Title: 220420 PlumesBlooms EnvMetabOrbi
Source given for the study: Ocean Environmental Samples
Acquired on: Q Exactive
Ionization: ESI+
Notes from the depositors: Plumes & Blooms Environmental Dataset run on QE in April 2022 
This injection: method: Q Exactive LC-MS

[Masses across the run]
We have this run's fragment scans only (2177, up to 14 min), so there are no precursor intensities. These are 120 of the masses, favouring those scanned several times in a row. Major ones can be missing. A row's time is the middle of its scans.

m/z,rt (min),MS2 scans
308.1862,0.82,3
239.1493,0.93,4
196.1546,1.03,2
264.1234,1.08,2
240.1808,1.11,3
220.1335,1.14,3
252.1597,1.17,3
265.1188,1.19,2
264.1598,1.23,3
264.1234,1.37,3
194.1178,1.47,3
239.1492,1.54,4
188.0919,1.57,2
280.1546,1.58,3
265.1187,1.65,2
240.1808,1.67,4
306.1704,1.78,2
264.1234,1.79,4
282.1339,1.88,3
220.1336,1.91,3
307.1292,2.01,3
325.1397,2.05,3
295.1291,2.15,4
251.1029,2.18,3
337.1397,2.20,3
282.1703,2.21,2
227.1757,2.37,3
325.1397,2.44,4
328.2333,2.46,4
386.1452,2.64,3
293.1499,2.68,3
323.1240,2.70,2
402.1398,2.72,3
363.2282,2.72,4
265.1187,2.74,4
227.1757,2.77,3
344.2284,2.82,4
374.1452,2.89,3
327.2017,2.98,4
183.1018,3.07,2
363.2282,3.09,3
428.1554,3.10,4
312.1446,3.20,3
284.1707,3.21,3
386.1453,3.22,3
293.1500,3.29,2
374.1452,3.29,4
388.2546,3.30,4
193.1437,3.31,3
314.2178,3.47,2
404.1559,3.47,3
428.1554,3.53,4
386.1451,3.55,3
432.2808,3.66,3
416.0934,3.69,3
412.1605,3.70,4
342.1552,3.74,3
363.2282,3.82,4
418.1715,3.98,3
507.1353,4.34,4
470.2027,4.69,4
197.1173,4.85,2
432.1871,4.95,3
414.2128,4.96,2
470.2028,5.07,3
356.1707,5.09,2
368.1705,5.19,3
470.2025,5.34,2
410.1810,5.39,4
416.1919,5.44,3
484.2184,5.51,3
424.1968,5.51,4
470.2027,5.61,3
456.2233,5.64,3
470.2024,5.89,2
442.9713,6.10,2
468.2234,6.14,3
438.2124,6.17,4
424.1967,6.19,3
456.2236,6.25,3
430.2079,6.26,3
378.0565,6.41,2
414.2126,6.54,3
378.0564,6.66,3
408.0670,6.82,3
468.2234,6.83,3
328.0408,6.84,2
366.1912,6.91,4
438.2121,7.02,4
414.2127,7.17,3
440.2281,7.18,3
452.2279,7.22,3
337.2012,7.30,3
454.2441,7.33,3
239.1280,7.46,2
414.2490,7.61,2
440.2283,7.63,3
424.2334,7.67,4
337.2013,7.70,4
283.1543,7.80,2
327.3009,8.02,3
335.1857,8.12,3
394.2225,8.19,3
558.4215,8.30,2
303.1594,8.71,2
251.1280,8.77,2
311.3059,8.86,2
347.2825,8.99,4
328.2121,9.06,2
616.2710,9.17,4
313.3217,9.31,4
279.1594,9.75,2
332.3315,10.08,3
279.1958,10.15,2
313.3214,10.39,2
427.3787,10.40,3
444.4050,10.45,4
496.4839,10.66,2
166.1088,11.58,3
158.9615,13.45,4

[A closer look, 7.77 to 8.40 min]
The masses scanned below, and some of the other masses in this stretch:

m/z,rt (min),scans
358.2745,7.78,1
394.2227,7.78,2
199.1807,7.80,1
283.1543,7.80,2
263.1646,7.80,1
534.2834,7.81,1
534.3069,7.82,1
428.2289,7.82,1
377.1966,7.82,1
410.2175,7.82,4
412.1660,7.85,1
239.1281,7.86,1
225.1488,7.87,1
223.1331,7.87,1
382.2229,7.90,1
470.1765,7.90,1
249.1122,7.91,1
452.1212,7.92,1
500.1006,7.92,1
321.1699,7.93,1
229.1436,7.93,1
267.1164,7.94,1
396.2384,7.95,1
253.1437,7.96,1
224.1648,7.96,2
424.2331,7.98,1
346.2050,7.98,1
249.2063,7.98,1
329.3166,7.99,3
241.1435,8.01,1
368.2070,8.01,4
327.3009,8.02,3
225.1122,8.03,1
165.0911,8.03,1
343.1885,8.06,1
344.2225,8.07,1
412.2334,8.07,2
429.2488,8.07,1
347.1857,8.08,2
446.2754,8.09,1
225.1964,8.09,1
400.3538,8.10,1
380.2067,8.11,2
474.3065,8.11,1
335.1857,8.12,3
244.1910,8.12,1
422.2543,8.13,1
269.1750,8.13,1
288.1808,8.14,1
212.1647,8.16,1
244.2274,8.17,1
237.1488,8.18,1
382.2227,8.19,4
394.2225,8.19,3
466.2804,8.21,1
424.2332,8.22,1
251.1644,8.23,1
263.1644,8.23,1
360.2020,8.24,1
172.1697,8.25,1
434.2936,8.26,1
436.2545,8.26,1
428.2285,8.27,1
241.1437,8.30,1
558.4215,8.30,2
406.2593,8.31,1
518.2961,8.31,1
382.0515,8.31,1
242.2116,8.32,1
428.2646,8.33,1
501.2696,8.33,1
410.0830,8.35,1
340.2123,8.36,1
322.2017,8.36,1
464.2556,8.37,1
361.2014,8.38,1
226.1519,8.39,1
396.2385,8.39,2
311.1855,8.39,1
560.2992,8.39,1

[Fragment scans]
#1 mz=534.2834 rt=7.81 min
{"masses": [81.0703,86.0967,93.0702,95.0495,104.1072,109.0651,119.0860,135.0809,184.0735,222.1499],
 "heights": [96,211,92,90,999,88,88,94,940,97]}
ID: By mass alone: 135.0809 C9H11O+, 119.0860 C9H11+, 109.0651 C7H9O+, 104.1072 C5H14NO+, 95.0495 C6H7O+, 93.0702 C7H9+, 86.0967 C5H12N+, 81.0703 C6H9+. Often a marker: 104.1072 (choline); isomers are possible. Ranked ion formulas (unconfirmed): C25H45NO9P+ 0.48.

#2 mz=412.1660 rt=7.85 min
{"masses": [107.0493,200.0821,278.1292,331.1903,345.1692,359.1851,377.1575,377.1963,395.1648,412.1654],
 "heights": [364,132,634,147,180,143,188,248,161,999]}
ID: The ion is C25H22N3O3+. This scan alone may not settle the call.

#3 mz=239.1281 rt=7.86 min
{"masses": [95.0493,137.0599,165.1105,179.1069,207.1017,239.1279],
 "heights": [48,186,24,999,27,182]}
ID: Ion C13H19O4+, likely [M+H]+ of C13H18O4; structure open. (p = 0.92).
Peak assignments:
- m/z 95.0493 C6H7O+ loss of C7H12O3
- m/z 137.0599 C8H9O2+ loss of C5H10O2
- m/z 179.1069 C11H15O2+ loss of C2H4O2
- m/z 239.1279 C13H19O4+ (precursor)

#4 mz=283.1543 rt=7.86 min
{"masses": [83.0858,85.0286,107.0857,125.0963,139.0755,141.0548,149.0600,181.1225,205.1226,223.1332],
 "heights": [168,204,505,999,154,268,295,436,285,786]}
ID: The ion is C15H23O5+. (p = 1.00).
Peak assignments:
- m/z 83.0858 C6H11+
- m/z 85.0286 C4H5O2+ loss of C11H18O3
- m/z 107.0857 C8H11+ loss of C7H12O5
- m/z 125.0963 C8H13O+ loss of C7H10O4
- m/z 139.0755 C8H11O2+ loss of C7H12O3
- m/z 141.0548 C7H9O3+ loss of C8H14O2
- m/z 149.0600 C9H9O2+ loss of C6H14O3
- m/z 181.1225 C11H17O2+ loss of C4H6O3
- m/z 205.1226 C13H17O2+ loss of C2H6O3
- m/z 223.1332 C13H19O3+ loss of C2H4O2

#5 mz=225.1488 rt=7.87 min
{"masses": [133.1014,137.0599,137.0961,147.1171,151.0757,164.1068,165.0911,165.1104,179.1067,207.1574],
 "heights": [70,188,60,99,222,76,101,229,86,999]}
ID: Ion C13H21O3+, likely [M+H]+ of C13H20O3; structure open.

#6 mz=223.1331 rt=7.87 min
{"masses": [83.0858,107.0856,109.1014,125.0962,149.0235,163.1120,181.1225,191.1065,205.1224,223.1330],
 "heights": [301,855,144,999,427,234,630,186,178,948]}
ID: The ion is C13H19O3+. (p = 1.00).
Peak assignments:
- m/z 83.0858 C6H11+ loss of C7H8O3
- m/z 107.0856 C8H11+ loss of C5H8O3
- m/z 109.1014 C8H13+ loss of C5H6O3
- m/z 125.0962 C8H13O+ loss of C5H6O2
- m/z 163.1120 C11H15O+ loss of C2H4O2
- m/z 181.1225 C11H17O2+ loss of C2H2O
- m/z 191.1065 C12H15O2+ loss of CH4O
- m/z 205.1224 C13H17O2+ loss of H2O
- m/z 223.1330 C13H19O3+ (precursor)

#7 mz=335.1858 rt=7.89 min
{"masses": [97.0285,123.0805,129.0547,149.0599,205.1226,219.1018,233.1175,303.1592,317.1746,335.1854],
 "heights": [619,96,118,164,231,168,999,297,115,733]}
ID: The ion is C19H27O5+. (p = 1.00).
Peak assignments:
- m/z 97.0285 C5H5O2+
- m/z 123.0805 C8H11O+
- m/z 129.0547 C6H9O3+
- m/z 149.0599 C9H9O2+ loss of C10H18O3
- m/z 205.1226 C13H17O2+ loss of C6H10O3
- m/z 219.1018 C13H15O3+ loss of C6H12O2
- m/z 233.1175 C14H17O3+ loss of C5H10O2
- m/z 303.1592 C18H23O4+ loss of CH4O
- m/z 317.1746 C19H25O4+ loss of H2O
- m/z 335.1854 C19H27O5+ (precursor)

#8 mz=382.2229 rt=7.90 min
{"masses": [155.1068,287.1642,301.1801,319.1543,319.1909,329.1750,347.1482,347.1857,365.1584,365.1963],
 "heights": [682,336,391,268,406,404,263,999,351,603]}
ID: Ion C20H32NO6+, likely [M+NH4]+ of C20H28O6; structure open. (p = 0.96).
Peak assignments:
- m/z 155.1068 C9H15O2+
- m/z 287.1642 C18H23O3+
- m/z 301.1801 C19H25O3+
- m/z 319.1543 C18H23O5+
- m/z 319.1909 C19H27O4+ loss of CH5NO2
- m/z 329.1750 C20H25O4+ loss of 2 H2O + NH3
- m/z 347.1857 C20H27O5+ loss of H2O + NH3
- m/z 365.1963 C20H29O6+ loss of NH3

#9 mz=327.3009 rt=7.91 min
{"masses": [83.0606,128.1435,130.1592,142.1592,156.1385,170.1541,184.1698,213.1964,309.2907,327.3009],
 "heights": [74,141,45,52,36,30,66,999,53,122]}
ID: Ion C19H39N2O2+, likely [M+H]+ of C19H38N2O2; structure open. (p = 0.88).
Peak assignments:
- m/z 83.0606 C4H7N2+
- m/z 128.1435 C8H18N+ loss of C11H21NO2
- m/z 130.1592 C8H20N+ loss of C11H19NO2
- m/z 142.1592 C9H20N+ loss of C10H19NO2
- m/z 184.1698 C11H22NO+ loss of C8H17NO
- m/z 213.1964 C12H25N2O+ loss of C7H14O
- m/z 309.2907 C19H37N2O+ loss of H2O
- m/z 327.3009 C19H39N2O2+ (precursor)

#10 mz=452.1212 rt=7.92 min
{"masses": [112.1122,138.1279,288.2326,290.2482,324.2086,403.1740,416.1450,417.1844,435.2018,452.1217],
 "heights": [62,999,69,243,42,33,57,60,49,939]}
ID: By mass alone: 138.1279 C9H16N+, 112.1122 C7H14N+.

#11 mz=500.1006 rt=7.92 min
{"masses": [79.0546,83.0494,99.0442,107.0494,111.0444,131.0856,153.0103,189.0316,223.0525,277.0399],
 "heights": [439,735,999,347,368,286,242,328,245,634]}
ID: By mass alone: 131.0856 C10H11+, 111.0444 C6H7O2+, 107.0494 C7H7O+, 99.0442 C5H7O2+, 83.0494 C5H7O+, 79.0546 C6H7+.

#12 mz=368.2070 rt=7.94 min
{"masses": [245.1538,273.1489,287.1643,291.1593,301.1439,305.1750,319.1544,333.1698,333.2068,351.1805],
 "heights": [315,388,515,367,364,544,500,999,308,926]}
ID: Ion C19H30NO6+, likely [M+NH4]+ of C19H26O6; structure open. (p = 0.96).
Peak assignments:
- m/z 245.1538 C16H21O2+ loss of C3H9NO4
- m/z 273.1489 C17H21O3+
- m/z 287.1643 C18H23O3+
- m/z 291.1593 C17H23O4+ loss of C2H7NO2
- m/z 301.1439 C18H21O4+
- m/z 305.1750 C18H25O4+ loss of CH5NO2
- m/z 319.1544 C18H23O5+
- m/z 333.1698 C19H25O5+ loss of H2O + NH3
- m/z 351.1805 C19H27O6+ loss of NH3

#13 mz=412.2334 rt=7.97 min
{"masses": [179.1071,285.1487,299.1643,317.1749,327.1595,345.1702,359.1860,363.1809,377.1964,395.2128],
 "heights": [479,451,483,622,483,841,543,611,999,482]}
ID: Ion C21H34NO7+, likely [M+NH4]+ of C21H30O7; structure open. (p = 0.95).
Peak assignments:
- m/z 179.1071 C11H15O2+
- m/z 285.1487 C18H21O3+
- m/z 299.1643 C19H23O3+
- m/z 317.1749 C19H25O4+
- m/z 327.1595 C20H23O4+
- m/z 345.1702 C20H25O5+
- m/z 359.1860 C21H27O5+ loss of 2 H2O + NH3
- m/z 363.1809 C20H27O6+
- m/z 377.1964 C21H29O6+ loss of H2O + NH3

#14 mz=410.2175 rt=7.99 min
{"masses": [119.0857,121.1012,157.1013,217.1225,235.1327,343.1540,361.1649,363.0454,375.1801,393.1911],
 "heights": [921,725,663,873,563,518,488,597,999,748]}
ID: Ion C21H32NO7+, likely [M+NH4]+ of C21H28O7; structure open. (p = 1.00).
Peak assignments:
- m/z 119.0857 C9H11+
- m/z 121.1012 C9H13+
- m/z 157.1013 C12H13+
- m/z 217.1225 C14H17O2+ loss of C7H15NO5
- m/z 235.1327 C14H19O3+ loss of C7H13NO4
- m/z 343.1540 C20H23O5+
- m/z 361.1649 C20H25O6+
- m/z 375.1801 C21H27O6+ loss of H2O + NH3
- m/z 393.1911 C21H29O7+ loss of NH3

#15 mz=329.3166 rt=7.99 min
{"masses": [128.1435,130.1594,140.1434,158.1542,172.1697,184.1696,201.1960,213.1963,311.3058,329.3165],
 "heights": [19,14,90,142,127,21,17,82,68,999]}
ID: Ion C19H41N2O2+, likely [M+H]+ of C19H40N2O2; structure open. (p = 0.97). Likely class: Carboxylic acids and derivatives.
Ranked candidates for C19H40N2O2 [M+H]+:
- CCCCCCCCNC(=O)CCNCCC(O)CCCCC (in silico) (0.11)
- not listed (0.89)
Peak assignments:
- m/z 128.1435 C8H18N+
- m/z 130.1594 C8H20N+ loss of C11H21NO2
- m/z 140.1434 C9H18N+ loss of C10H23NO2
- m/z 158.1542 C9H20NO+ loss of C10H21NO
- m/z 172.1697 C10H22NO+ loss of C9H19NO
- m/z 184.1696 C11H22NO+ loss of C8H19NO
- m/z 201.1960 C11H25N2O+ loss of C8H16O
- m/z 213.1963 C12H25N2O+ loss of C7H16O
- m/z 311.3058 C19H39N2O+ loss of H2O
- m/z 329.3165 C19H41N2O2+ (precursor)

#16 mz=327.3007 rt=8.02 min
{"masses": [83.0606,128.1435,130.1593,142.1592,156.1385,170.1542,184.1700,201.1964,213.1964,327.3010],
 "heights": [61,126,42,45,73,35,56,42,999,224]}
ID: Ion C19H39N2O2+, likely [M+H]+ of C19H38N2O2; structure open. (p = 0.88).
Peak assignments:
- m/z 83.0606 C4H7N2+
- m/z 128.1435 C8H18N+ loss of C11H21NO2
- m/z 130.1593 C8H20N+ loss of C11H19NO2
- m/z 142.1592 C9H20N+ loss of C10H19NO2
- m/z 156.1385 C9H18NO+ loss of C10H21NO
- m/z 184.1700 C11H22NO+ loss of C8H17NO
- m/z 201.1964 C11H25N2O+ loss of C8H14O
- m/z 213.1964 C12H25N2O+ loss of C7H14O
- m/z 327.3010 C19H39N2O2+ (precursor)

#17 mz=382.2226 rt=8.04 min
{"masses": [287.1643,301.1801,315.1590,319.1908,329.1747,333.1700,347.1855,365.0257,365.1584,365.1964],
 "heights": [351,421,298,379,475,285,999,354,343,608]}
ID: Ion C20H32NO6+, likely [M+NH4]+ of C20H28O6; structure open. (p = 0.95).
Peak assignments:
- m/z 287.1643 C18H23O3+
- m/z 301.1801 C19H25O3+
- m/z 315.1590 C19H23O4+
- m/z 319.1908 C19H27O4+ loss of CH5NO2
- m/z 329.1747 C20H25O4+ loss of 2 H2O + NH3
- m/z 333.1700 C19H25O5+
- m/z 347.1855 C20H27O5+ loss of H2O + NH3
- m/z 365.1964 C20H29O6+ loss of NH3

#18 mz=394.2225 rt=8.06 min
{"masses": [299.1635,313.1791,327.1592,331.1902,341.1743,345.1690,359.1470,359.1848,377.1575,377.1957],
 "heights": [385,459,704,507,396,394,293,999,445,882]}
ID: Ion C21H32NO6+, likely [M+NH4]+ of C21H28O6; structure open. (p = 0.97).
Peak assignments:
- m/z 327.1592 C20H23O4+
- m/z 331.1902 C20H27O4+ loss of CH5NO2
- m/z 341.1743 C21H25O4+ loss of 2 H2O + NH3
- m/z 359.1848 C21H27O5+ loss of H2O + NH3
- m/z 377.1957 C21H29O6+ loss of NH3

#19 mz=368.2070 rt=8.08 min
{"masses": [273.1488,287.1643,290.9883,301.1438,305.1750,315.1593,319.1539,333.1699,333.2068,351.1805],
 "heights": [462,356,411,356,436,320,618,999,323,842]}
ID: Ion C19H30NO6+, likely [M+NH4]+ of C19H26O6; structure open. (p = 0.96).
Peak assignments:
- m/z 273.1488 C17H21O3+
- m/z 287.1643 C18H23O3+
- m/z 301.1438 C18H21O4+
- m/z 305.1750 C18H25O4+ loss of CH5NO2
- m/z 315.1593 C19H23O4+ loss of 2 H2O + NH3
- m/z 319.1539 C18H23O5+
- m/z 333.1699 C19H25O5+ loss of H2O + NH3
- m/z 351.1805 C19H27O6+ loss of NH3

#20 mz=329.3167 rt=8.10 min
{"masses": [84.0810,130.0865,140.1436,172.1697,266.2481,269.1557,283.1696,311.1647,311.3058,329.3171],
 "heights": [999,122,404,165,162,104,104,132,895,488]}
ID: Ion C19H41N2O2+, likely [M+H]+ of C19H40N2O2; structure open. (p = 0.81).
Peak assignments:
- m/z 84.0810 C5H10N+
- m/z 130.0865 C6H12NO2+ loss of C13H29N
- m/z 140.1436 C9H18N+ loss of C10H23NO2
- m/z 172.1697 C10H22NO+ loss of C9H19NO
- m/z 266.2481 C17H32NO+
- m/z 311.3058 C19H39N2O+ loss of H2O
- m/z 329.3171 C19H41N2O2+ (precursor)

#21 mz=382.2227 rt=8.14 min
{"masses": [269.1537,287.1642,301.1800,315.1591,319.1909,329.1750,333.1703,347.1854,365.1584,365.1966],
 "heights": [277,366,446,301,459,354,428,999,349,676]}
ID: Ion C20H32NO6+, likely [M+NH4]+ of C20H28O6; structure open. (p = 0.98).
Peak assignments:
- m/z 269.1537 C18H21O2+
- m/z 287.1642 C18H23O3+
- m/z 301.1800 C19H25O3+
- m/z 315.1591 C19H23O4+
- m/z 319.1909 C19H27O4+ loss of CH5NO2
- m/z 329.1750 C20H25O4+ loss of 2 H2O + NH3
- m/z 333.1703 C19H25O5+
- m/z 347.1854 C20H27O5+ loss of H2O + NH3
- m/z 365.1966 C20H29O6+ loss of NH3

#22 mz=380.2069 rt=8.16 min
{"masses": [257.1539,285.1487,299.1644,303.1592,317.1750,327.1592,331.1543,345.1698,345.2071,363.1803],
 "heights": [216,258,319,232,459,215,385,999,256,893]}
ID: Ion C20H30NO6+, likely [M+NH4]+ of C20H26O6; structure open. (p = 0.97).
Peak assignments:
- m/z 257.1539 C17H21O2+ loss of C3H9NO4
- m/z 285.1487 C18H21O3+
- m/z 299.1644 C19H23O3+
- m/z 303.1592 C18H23O4+ loss of C2H7NO2
- m/z 317.1750 C19H25O4+ loss of CH5NO2
- m/z 327.1592 C20H23O4+ loss of 2 H2O + NH3
- m/z 331.1543 C19H23O5+
- m/z 345.1698 C20H25O5+ loss of H2O + NH3
- m/z 363.1803 C20H27O6+ loss of NH3

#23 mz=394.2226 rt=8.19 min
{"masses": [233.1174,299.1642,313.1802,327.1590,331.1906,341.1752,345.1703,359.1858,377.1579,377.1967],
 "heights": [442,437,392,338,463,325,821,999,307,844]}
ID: Ion C21H32NO6+, likely [M+NH4]+ of C21H28O6; structure open. (p = 0.96).
Peak assignments:
- m/z 233.1174 C14H17O3+ loss of C7H15NO3
- m/z 299.1642 C19H23O3+
- m/z 313.1802 C20H25O3+
- m/z 327.1590 C20H23O4+
- m/z 331.1906 C20H27O4+ loss of CH5NO2
- m/z 341.1752 C21H25O4+ loss of 2 H2O + NH3
- m/z 345.1703 C20H25O5+
- m/z 359.1858 C21H27O5+ loss of H2O + NH3
- m/z 377.1967 C21H29O6+ loss of NH3

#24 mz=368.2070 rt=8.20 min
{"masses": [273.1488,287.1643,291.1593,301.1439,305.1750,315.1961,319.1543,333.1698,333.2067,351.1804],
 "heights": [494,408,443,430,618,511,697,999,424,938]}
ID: Ion C19H30NO6+, likely [M+NH4]+ of C19H26O6; structure open. (p = 0.95).
Peak assignments:
- m/z 273.1488 C17H21O3+
- m/z 287.1643 C18H23O3+
- m/z 291.1593 C17H23O4+ loss of C2H7NO2
- m/z 301.1439 C18H21O4+
- m/z 305.1750 C18H25O4+ loss of CH5NO2
- m/z 319.1543 C18H23O5+
- m/z 333.1698 C19H25O5+ loss of H2O + NH3
- m/z 351.1804 C19H27O6+ loss of NH3

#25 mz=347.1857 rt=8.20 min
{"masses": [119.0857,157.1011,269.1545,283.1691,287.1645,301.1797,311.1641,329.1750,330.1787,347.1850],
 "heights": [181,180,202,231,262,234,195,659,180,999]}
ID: The ion is C20H27O5+. (p = 1.00).
Peak assignments:
- m/z 119.0857 C9H11+
- m/z 157.1011 C12H13+ loss of C8H14O5
- m/z 269.1545 C18H21O2+ loss of C2H6O3
- m/z 283.1691 C19H23O2+ loss of CH2O2 + H2O
- m/z 287.1645 C18H23O3+ loss of C2H4O2
- m/z 301.1797 C19H25O3+ loss of CH2O2
- m/z 311.1641 C20H23O3+ loss of 2 H2O
- m/z 329.1750 C20H25O4+ loss of H2O
- m/z 347.1850 C20H27O5+ (precursor)

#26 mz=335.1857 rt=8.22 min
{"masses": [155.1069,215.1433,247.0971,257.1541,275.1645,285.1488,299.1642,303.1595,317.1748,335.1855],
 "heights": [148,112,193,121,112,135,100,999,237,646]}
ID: The ion is C19H27O5+. (p = 1.00).
Peak assignments:
- m/z 155.1069 C9H15O2+ loss of C10H12O3
- m/z 215.1433 C15H19O+ loss of C4H8O4
- m/z 247.0971 C14H15O4+ loss of C5H12O
- m/z 257.1541 C17H21O2+ loss of C2H6O3
- m/z 275.1645 C17H23O3+ loss of C2H4O2
- m/z 285.1488 C18H21O3+
- m/z 299.1642 C19H23O3+ loss of 2 H2O
- m/z 303.1595 C18H23O4+ loss of CH4O
- m/z 317.1748 C19H25O4+ loss of H2O
- m/z 335.1855 C19H27O5+ (precursor)

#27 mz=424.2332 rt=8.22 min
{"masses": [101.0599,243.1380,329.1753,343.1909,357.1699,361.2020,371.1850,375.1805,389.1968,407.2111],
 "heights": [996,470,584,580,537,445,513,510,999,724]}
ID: Ion C22H34NO7+, likely [M+NH4]+ of C22H30O7; structure open. (p = 0.96).
Peak assignments:
- m/z 101.0599 C5H9O2+
- m/z 243.1380 C16H19O2+ loss of C6H15NO5
- m/z 329.1753 C20H25O4+
- m/z 343.1909 C21H27O4+
- m/z 357.1699 C21H25O5+
- m/z 361.2020 C21H29O5+ loss of CH5NO2
- m/z 371.1850 C22H27O5+ loss of 2 H2O + NH3
- m/z 375.1805 C21H27O6+
- m/z 389.1968 C22H29O6+ loss of H2O + NH3

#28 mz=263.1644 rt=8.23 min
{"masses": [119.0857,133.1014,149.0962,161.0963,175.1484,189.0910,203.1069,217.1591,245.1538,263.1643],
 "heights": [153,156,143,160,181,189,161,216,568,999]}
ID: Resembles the [M+H]+ spectrum of parthenolide (C=C1C(=O)OC2C1CCC(C)=CCCC1(C)OC21, m/z 249.1485); the precursor differs by +CH2. Formula C16H22O3, [M+H]+. Reads as one more CH2 (methylated form or homolog). The link is tentative.
Peak assignments:
- m/z 119.0857 C9H11+ loss of C7H12O3
- m/z 133.1014 C10H13+ loss of C6H10O3
- m/z 161.0963 C11H13O+ loss of C5H10O2
- m/z 175.1484 C13H19+ loss of C3H4O3
- m/z 189.0910 C12H13O2+ loss of C4H10O
- m/z 203.1069 C13H15O2+ loss of C3H8O
- m/z 217.1591 C15H21O+ loss of CH2O2
- m/z 245.1538 C16H21O2+ loss of H2O
- m/z 263.1643 C16H23O3+ (precursor)

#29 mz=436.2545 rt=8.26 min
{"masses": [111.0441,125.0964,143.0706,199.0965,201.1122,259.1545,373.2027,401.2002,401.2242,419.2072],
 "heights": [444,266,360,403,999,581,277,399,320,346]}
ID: Best ion formula, uncertain: C20H38NO9+. (p = 0.56).
Peak assignments:
- m/z 111.0441 C6H7O2+
- m/z 125.0964 C8H13O+
- m/z 143.0706 C7H11O3+
- m/z 199.0965 C10H15O4+
- m/z 201.1122 C10H17O4+
- m/z 259.1545 C13H23O5+ loss of C7H15NO4

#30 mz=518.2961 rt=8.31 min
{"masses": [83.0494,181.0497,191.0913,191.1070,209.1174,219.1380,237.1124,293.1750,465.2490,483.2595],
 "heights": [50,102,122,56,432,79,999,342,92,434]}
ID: Ion C25H44NO10+, likely [M+NH4]+ of C25H40O10; structure open. (p = 0.90).
Peak assignments:
- m/z 83.0494 C5H7O+
- m/z 181.0497 C9H9O4+
- m/z 191.0913 C8H15O5+
- m/z 191.1070 C12H15O2+
- m/z 209.1174 C12H17O3+
- m/z 219.1380 C14H19O2+
- m/z 237.1124 C13H17O4+
- m/z 293.1750 C17H25O4+
- m/z 465.2490 C25H37O8+ loss of 2 H2O + NH3
- m/z 483.2595 C25H39O9+ loss of H2O + NH3

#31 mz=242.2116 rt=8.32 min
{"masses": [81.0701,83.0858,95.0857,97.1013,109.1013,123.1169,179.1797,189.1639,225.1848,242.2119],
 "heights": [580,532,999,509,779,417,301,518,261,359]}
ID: The ion is C14H28NO2+. (p = 1.00).
Peak assignments:
- m/z 81.0701 C6H9+ loss of C8H19NO2
- m/z 83.0858 C6H11+ loss of C8H17NO2
- m/z 95.0857 C7H11+ loss of C7H17NO2
- m/z 97.1013 C7H13+ loss of C7H15NO2
- m/z 109.1013 C8H13+ loss of C6H15NO2
- m/z 123.1169 C9H15+ loss of C5H13NO2
- m/z 179.1797 C13H23+ loss of CH5NO2
- m/z 189.1639 C14H21+ loss of 2 H2O + NH3
- m/z 225.1848 C14H25O2+ loss of NH3
- m/z 242.2119 C14H28NO2+ (precursor)

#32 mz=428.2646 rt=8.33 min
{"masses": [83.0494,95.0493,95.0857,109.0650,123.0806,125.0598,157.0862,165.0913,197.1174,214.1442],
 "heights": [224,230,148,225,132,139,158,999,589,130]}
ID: The ion is C22H38NO7+. (p = 1.00).
Peak assignments:
- m/z 83.0494 C5H7O+
- m/z 95.0493 C6H7O+
- m/z 95.0857 C7H11+
- m/z 109.0650 C7H9O+
- m/z 123.0806 C8H11O+
- m/z 125.0598 C7H9O2+
- m/z 157.0862 C8H13O3+
- m/z 165.0913 C10H13O2+
- m/z 197.1174 C11H17O3+
- m/z 214.1442 C11H20NO3+

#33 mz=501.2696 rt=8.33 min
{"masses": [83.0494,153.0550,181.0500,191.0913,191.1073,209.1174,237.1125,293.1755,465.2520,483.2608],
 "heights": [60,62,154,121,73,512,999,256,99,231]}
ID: Comes out with scan 30, and the two masses fit one molecule, C25H40O10, as [M+NH4]+ there and [M+H]+ here. So this ion is probably C25H41O10+.
Peak assignments:
- m/z 83.0494 C5H7O+
- m/z 153.0550 C8H9O3+
- m/z 181.0500 C9H9O4+
- m/z 191.0913 C8H15O5+
- m/z 191.1073 C12H15O2+
- m/z 209.1174 C12H17O3+
- m/z 237.1125 C13H17O4+
- m/z 293.1755 C17H25O4+
- m/z 483.2608 C25H39O9+ loss of H2O

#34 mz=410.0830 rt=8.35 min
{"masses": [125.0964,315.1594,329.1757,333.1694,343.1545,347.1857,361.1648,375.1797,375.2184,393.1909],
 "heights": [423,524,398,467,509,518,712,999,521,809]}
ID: By mass alone: 125.0964 C8H13O+.

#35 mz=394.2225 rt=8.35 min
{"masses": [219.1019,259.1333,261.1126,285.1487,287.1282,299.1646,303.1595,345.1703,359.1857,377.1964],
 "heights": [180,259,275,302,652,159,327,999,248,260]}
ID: Ion C21H32NO6+, likely [M+NH4]+ of C21H28O6; structure open. (p = 0.94).
Peak assignments:
- m/z 219.1019 C13H15O3+ loss of C8H17NO3
- m/z 259.1333 C16H19O3+ loss of C5H13NO3
- m/z 261.1126 C15H17O4+ loss of C6H15NO2
- m/z 285.1487 C18H21O3+
- m/z 299.1646 C19H23O3+
- m/z 303.1595 C18H23O4+ loss of C3H9NO2
- m/z 345.1703 C20H25O5+
- m/z 359.1857 C21H27O5+ loss of H2O + NH3
- m/z 377.1964 C21H29O6+ loss of NH3

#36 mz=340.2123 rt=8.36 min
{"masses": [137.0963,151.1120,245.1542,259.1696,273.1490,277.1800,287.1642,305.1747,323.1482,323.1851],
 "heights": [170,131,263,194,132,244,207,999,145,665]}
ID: Ion C18H30NO5+, likely [M+NH4]+ of C18H26O5; structure open. (p = 0.98).
Peak assignments:
- m/z 137.0963 C9H13O+
- m/z 151.1120 C10H15O+ loss of C8H15NO4
- m/z 245.1542 C16H21O2+
- m/z 259.1696 C17H23O2+
- m/z 273.1490 C17H21O3+
- m/z 277.1800 C17H25O3+ loss of CH5NO2
- m/z 287.1642 C18H23O3+ loss of 2 H2O + NH3
- m/z 305.1747 C18H25O4+ loss of H2O + NH3
- m/z 323.1851 C18H27O5+ loss of NH3

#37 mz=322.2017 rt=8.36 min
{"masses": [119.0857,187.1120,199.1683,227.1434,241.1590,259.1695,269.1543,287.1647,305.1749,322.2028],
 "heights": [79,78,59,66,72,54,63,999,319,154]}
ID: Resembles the [M+NH4]+ spectrum of Psilostachyin B (C=C1C(=O)OC2C1CCC(C)=C1CCC(=O)OC12C, m/z 280.1543); the precursor differs by +C3H6. Formula C18H24O4, [M+NH4]+. The formula is firmer than the structure.
Peak assignments:
- m/z 119.0857 C9H11+
- m/z 187.1120 C13H15O+ loss of C5H13NO3
- m/z 227.1434 C16H19O+
- m/z 241.1590 C17H21O+
- m/z 259.1695 C17H23O2+ loss of CH5NO2
- m/z 269.1543 C18H21O2+ loss of 2 H2O + NH3
- m/z 287.1647 C18H23O3+ loss of H2O + NH3
- m/z 305.1749 C18H25O4+ loss of NH3
- m/z 322.2028 C18H28NO4+ (precursor)

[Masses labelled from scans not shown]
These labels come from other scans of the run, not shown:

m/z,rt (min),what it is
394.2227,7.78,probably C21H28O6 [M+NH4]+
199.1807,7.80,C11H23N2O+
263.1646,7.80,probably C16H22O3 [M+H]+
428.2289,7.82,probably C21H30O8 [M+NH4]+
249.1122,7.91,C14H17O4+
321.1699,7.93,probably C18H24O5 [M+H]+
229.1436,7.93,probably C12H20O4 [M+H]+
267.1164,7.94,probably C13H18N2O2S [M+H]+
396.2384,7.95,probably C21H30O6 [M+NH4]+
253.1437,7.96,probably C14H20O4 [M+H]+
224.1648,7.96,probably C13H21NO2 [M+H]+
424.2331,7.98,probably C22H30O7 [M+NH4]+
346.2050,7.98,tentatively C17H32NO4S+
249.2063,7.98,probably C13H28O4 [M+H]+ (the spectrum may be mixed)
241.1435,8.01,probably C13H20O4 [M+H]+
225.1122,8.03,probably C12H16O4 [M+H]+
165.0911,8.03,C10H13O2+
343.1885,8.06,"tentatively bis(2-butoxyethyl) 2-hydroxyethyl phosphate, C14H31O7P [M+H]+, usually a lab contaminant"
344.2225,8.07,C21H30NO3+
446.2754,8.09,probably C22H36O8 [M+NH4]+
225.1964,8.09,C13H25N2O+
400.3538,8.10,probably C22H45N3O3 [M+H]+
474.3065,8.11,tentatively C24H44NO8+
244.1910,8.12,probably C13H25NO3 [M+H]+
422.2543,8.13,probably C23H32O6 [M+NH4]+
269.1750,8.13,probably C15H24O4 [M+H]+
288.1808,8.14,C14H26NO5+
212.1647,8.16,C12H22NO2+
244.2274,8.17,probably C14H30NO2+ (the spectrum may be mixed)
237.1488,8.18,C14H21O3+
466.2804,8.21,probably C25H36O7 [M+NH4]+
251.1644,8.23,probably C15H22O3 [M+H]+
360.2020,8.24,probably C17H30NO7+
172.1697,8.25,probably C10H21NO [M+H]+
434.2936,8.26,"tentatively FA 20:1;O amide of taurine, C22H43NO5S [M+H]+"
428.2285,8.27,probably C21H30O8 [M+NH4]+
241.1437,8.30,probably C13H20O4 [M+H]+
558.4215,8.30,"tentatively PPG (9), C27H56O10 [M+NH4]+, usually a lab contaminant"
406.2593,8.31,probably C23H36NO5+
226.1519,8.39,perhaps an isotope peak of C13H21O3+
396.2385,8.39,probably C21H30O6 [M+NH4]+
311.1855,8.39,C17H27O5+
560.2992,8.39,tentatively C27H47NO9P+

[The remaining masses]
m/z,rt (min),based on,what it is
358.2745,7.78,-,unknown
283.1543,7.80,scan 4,C15H23O5+
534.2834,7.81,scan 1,unknown
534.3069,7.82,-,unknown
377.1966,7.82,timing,probably [M+H]+ of the molecule that gives 394.2227 (C21H28O6)
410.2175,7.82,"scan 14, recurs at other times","probably C21H28O7 [M+NH4]+ (perhaps background, or a peak's tail)"
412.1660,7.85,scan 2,probably C25H22N3O3+
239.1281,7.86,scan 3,probably C13H18O4 [M+H]+
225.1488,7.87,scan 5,probably C13H20O3 [M+H]+
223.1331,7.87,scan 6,C13H19O3+
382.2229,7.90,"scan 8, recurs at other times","probably C20H28O6 [M+NH4]+ (perhaps background, or a peak's tail)"
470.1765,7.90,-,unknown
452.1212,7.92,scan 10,unknown
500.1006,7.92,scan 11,unknown
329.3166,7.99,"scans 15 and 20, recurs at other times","probably C19H40N2O2 [M+H]+ (perhaps background, or a peak's tail)"
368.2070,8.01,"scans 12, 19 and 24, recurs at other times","probably C19H26O6 [M+NH4]+ (perhaps background, or a peak's tail)"
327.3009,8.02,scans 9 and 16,probably C19H38N2O2 [M+H]+
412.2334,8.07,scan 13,probably C21H30O7 [M+NH4]+
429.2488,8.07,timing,probably [M+H]+ of the molecule that gives 446.2754 (C22H36O8)
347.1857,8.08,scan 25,C20H27O5+
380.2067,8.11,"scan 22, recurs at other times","probably C20H26O6 [M+NH4]+ (perhaps background, or a peak's tail)"
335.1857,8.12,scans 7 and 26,C19H27O5+
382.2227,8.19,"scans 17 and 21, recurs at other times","probably C20H28O6 [M+NH4]+ (perhaps background, or a peak's tail)"
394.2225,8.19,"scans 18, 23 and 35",probably C21H28O6 [M+NH4]+
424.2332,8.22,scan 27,probably C22H30O7 [M+NH4]+
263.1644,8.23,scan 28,probably C16H22O3 [M+H]+
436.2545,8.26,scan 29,tentatively C20H38NO9+
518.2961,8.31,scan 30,probably C25H40O10 [M+NH4]+
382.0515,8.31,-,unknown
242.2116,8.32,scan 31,C14H28NO2+
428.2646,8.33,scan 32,C22H38NO7+
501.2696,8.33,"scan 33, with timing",probably [M+H]+ of the molecule that gives 518.2961 (C25H40O10)
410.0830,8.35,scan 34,unknown
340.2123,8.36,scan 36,probably C18H26O5 [M+NH4]+
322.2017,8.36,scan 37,probably C18H24O4 [M+NH4]+
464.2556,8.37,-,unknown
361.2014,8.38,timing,probably [M+H-H2O]+ of the molecule that gives 396.2385 (C21H30O6)

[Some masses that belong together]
- At 7.78 min, 2 masses probably come from one molecule, C21H28O6: 394.2227 [M+NH4]+ and 377.1966 [M+H]+.
- At 8.09 min, 2 masses probably come from one molecule, C22H36O8: 446.2754 [M+NH4]+ and 429.2488 [M+H]+.
- At 8.31 min, 2 masses probably come from one molecule, C25H40O10: 518.2961 [M+NH4]+ and 501.2696 [M+H]+.
- At 8.39 min, 2 masses probably come from one molecule, C21H30O6: 396.2385 [M+NH4]+ and 361.2014 [M+H-H2O]+.